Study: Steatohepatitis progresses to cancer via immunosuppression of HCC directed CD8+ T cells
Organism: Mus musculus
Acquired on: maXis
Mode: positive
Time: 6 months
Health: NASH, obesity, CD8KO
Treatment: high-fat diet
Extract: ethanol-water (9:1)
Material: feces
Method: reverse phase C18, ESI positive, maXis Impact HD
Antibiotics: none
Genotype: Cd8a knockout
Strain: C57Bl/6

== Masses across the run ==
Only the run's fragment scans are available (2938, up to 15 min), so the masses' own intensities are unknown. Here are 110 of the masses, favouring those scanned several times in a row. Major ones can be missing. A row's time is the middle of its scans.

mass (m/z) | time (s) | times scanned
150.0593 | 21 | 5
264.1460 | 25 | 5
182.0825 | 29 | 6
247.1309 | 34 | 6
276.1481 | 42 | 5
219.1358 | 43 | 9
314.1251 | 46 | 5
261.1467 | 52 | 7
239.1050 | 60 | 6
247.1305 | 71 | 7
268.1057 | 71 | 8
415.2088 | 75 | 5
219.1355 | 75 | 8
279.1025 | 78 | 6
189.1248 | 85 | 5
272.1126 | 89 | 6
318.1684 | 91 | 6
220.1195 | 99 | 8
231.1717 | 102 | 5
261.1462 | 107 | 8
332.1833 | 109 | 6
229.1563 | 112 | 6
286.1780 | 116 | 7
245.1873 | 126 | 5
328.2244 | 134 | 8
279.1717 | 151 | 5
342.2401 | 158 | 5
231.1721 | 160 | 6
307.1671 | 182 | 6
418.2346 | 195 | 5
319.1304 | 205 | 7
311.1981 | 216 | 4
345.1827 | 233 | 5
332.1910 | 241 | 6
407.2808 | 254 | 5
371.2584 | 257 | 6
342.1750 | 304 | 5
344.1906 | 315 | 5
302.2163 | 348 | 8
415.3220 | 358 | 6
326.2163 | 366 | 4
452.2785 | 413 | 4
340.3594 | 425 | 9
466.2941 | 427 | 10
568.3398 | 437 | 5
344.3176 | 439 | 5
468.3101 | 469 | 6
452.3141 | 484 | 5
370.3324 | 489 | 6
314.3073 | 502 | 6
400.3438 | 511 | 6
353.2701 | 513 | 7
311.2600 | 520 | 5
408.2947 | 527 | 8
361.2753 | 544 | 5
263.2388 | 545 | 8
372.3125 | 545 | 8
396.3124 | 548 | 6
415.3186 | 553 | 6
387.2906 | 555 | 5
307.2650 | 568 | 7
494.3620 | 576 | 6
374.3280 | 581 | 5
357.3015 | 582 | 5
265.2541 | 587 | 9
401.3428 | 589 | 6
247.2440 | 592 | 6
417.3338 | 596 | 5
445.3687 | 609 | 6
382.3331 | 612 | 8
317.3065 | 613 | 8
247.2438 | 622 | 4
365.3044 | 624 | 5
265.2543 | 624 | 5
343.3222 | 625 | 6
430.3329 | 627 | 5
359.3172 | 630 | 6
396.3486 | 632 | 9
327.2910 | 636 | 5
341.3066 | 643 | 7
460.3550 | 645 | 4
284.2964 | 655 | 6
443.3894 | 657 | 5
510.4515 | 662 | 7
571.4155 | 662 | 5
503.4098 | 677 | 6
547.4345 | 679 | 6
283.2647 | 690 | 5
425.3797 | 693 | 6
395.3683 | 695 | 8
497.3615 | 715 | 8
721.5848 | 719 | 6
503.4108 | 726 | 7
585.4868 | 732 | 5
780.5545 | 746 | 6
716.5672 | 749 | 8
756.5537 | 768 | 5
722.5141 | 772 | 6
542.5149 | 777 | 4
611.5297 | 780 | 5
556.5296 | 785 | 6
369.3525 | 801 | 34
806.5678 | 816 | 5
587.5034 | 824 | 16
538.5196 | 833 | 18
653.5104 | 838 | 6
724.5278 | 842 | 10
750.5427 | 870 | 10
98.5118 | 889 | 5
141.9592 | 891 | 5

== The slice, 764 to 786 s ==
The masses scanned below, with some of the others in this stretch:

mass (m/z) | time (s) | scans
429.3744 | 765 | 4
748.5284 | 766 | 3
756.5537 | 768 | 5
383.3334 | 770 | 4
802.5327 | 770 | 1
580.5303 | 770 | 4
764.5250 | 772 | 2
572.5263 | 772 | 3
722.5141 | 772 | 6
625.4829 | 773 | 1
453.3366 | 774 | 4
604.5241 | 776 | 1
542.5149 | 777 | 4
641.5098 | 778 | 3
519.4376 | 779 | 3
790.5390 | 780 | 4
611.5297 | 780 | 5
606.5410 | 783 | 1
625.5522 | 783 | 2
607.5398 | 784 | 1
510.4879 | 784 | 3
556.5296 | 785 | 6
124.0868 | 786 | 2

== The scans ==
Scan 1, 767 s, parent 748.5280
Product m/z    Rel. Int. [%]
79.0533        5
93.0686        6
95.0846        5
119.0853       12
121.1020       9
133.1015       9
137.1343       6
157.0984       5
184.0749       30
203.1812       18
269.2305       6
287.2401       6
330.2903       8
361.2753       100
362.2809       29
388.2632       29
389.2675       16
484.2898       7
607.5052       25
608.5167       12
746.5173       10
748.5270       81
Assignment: Ion formula C43H75NO7P+; adduct and structure open.
Peak assignments:
748.5270: precursor
608.5167: C37H71NO3P+ loss of C6H4O4
389.2675: C24H37O4+
361.2753: C23H37O3+
203.1812: C15H23+
133.1015: C10H13+
121.1020: C9H13+
119.0853: C9H11+
95.0846: C7H11+
79.0533: C6H7+

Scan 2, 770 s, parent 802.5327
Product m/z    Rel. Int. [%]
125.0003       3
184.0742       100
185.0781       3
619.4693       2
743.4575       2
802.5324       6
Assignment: Best ion formula, uncertain: C44H78NNaO8P+. This scan alone may not settle the call.

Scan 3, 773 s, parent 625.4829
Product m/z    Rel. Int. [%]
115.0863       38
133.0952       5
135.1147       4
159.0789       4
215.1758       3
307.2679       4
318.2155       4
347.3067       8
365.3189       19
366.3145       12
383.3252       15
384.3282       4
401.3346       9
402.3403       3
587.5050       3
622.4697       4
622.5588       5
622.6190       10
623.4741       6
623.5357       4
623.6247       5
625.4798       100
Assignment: Best ion formula, uncertain: C38H66NaO5+. Another ion of the same compound would help confirm this.

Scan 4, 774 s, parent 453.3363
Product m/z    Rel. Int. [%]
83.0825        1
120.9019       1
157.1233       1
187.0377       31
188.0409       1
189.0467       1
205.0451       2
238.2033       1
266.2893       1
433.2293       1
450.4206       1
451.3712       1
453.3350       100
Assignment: Best ion formula, uncertain: C30H45O3+. This scan alone may not settle the call.

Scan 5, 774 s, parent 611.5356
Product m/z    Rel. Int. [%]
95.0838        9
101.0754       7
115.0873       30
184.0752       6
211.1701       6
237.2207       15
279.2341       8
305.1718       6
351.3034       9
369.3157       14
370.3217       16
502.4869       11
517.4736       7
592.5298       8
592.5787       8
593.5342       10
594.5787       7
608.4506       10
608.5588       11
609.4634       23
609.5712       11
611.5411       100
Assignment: [M+H]+ of C36H70N2O5; a weak lead is NAOrn 15:0/16:0, CCCCCCCCCCCCCCC(=O)OC(CCCCCCCC)CCCCCCC(=O)NC(CCCN)C(=O)O or something close to it.

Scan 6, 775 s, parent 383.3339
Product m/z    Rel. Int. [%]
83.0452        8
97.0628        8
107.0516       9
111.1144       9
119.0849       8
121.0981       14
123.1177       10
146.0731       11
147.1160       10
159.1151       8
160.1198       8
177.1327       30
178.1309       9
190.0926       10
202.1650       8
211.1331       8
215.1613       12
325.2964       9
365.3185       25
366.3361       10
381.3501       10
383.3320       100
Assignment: Best ion formula, uncertain: C27H43O+. This scan alone may not settle the call.

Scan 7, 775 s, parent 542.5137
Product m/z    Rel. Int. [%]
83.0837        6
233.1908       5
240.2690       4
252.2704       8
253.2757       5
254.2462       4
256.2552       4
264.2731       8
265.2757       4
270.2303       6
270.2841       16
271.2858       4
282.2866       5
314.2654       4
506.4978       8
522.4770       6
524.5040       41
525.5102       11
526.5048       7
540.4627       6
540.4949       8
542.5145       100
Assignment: Likely formula C33H67NO4 ([M+H]+, ion C33H68NO4+).

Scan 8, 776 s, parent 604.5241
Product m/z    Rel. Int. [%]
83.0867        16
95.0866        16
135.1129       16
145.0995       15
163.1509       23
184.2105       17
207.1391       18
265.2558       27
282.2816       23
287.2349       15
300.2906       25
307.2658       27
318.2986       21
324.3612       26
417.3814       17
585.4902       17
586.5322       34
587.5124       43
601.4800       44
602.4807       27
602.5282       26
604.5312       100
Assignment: Fragments with one fitting formula: 95.0866 C7H11+, 83.0867 C6H11+. Formula: undetermined. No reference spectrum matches.

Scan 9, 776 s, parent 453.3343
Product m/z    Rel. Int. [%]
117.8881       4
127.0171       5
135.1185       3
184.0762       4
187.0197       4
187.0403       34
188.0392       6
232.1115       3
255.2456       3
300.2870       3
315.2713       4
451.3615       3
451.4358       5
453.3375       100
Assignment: Best ion formula, uncertain: C30H45O3+. This scan alone may not settle the call.
Peak assignments:
453.3375: precursor
315.2713: C22H35O+ loss of C8H10O2
187.0403: C11H7O3+

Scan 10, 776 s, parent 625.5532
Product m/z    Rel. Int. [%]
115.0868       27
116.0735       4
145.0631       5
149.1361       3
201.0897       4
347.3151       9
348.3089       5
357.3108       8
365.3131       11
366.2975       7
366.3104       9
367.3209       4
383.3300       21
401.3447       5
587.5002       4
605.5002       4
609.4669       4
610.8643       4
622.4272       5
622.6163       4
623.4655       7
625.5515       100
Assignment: Ion formula C37H73N2O5+; adduct and structure open. This scan alone may not settle the call.

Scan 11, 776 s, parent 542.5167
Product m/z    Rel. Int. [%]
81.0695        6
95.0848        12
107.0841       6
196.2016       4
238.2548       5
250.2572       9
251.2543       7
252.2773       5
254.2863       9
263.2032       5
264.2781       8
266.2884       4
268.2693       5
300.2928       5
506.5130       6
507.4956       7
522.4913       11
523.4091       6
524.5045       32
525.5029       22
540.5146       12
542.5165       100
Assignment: Best ion formula, uncertain: C33H68NO4+.

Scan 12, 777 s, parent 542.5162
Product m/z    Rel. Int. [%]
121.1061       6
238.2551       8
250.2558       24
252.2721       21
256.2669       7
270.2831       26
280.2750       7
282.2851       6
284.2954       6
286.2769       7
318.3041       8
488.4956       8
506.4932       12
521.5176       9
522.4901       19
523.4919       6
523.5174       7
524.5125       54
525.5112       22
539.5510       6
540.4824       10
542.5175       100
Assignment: Ion formula C33H68NO4+; adduct and structure open.

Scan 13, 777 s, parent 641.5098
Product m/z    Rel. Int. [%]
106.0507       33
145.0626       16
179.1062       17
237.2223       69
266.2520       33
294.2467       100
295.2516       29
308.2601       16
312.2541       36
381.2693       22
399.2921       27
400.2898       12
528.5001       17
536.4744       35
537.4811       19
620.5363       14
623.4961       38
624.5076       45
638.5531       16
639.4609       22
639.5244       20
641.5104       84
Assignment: Ion formula C36H69N2O7+; adduct and structure open. This scan alone may not settle the call.

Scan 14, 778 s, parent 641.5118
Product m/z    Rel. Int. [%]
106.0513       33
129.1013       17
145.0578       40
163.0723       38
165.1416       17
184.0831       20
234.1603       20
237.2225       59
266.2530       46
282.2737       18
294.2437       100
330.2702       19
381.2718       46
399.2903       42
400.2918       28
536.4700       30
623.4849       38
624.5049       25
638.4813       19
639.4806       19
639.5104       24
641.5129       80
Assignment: Likely formula C36H68N2O7 ([M+H]+, ion C36H69N2O7+).

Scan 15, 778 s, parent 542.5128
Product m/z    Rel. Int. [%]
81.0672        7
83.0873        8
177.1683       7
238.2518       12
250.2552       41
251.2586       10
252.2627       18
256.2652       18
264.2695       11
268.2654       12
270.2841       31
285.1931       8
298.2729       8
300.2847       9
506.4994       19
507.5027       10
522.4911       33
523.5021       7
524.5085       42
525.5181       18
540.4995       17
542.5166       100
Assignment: Ion formula C33H68NO4+; adduct and structure open. This scan alone may not settle the call.

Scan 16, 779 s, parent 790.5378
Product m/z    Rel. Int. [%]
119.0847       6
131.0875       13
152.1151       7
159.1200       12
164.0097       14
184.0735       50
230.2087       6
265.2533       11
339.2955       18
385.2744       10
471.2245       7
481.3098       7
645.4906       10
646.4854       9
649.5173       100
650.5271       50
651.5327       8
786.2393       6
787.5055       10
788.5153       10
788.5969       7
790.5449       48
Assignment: Ion formula C45H77NO8P+; adduct and structure open.

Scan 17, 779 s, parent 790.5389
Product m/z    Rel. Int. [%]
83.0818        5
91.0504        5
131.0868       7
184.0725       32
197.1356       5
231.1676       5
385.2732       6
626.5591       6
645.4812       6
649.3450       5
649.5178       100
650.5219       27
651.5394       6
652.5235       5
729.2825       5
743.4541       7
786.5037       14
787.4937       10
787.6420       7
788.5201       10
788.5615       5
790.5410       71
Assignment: Ion formula C45H77NO8P+; adduct and structure open.

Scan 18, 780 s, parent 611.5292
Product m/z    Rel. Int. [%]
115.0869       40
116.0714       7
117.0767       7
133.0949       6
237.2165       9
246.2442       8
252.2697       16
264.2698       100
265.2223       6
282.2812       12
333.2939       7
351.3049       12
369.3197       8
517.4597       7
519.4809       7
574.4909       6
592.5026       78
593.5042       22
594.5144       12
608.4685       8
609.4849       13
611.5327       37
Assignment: Fragments with one fitting formula: 116.0714 C5H10NO2+, 115.0869 C5H11N2O+. Formula: undetermined. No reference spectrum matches.

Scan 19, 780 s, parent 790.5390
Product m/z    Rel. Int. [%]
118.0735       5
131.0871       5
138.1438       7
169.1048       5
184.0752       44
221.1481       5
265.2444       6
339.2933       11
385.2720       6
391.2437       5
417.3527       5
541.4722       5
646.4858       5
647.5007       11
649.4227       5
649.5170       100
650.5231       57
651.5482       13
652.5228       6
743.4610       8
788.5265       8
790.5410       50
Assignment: Ion formula C45H77NO8P+; adduct and structure open.

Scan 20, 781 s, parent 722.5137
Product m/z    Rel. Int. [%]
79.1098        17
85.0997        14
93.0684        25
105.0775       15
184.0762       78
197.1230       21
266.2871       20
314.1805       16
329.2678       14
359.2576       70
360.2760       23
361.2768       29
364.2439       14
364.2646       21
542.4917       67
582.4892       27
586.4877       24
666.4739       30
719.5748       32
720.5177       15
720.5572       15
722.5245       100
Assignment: Best ion formula, uncertain: C41H73NO7P+.

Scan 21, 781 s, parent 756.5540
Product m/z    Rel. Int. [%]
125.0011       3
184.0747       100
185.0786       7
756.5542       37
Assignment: Likely formula C42H78NO8P ([M+H]+, ion C42H79NO8P+).

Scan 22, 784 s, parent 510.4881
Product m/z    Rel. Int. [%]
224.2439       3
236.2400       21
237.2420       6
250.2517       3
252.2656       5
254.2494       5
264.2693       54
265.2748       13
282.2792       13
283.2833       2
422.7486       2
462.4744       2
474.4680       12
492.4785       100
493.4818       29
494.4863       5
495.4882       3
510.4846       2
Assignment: Cer 32:1;O2, C32H63NO3, [M+H]+; ceramide by its class-specific fragments. Only the total of carbons and double bonds is known.
Peak assignments:
510.4846: precursor
492.4785: C32H62NO2+ loss of H2O
474.4680: C32H60NO+ loss of 2 H2O
282.2792: C18H36NO+
264.2693: C18H34N+
254.2494: C16H32NO+

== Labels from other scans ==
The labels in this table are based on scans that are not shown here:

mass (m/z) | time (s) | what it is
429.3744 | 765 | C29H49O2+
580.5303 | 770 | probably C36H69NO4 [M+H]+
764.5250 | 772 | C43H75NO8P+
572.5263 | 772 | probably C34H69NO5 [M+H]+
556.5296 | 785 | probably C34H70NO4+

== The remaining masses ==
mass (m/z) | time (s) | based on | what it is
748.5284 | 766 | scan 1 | C43H75NO7P+
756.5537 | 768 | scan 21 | probably C42H78NO8P [M+H]+
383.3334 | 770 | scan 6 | tentatively C27H43O+
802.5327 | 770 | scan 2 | tentatively C44H78NNaO8P+
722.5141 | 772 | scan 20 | tentatively C41H73NO7P+
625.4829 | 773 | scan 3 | tentatively C38H66NaO5+
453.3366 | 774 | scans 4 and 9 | tentatively C30H45O3+
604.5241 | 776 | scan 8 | no label
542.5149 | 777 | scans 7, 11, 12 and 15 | probably C33H67NO4 [M+H]+
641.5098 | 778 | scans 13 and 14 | probably C36H68N2O7 [M+H]+
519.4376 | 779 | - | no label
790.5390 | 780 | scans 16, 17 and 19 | probably C45H77NO8P+
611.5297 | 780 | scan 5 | tentatively NAOrn 15:0/16:0 or an isomer, C36H70N2O5 [M+H]+
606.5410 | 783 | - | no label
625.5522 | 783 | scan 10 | probably C37H73N2O5+
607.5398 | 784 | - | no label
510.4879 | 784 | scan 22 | Cer 32:1;O2, C32H63NO3 [M+H]+
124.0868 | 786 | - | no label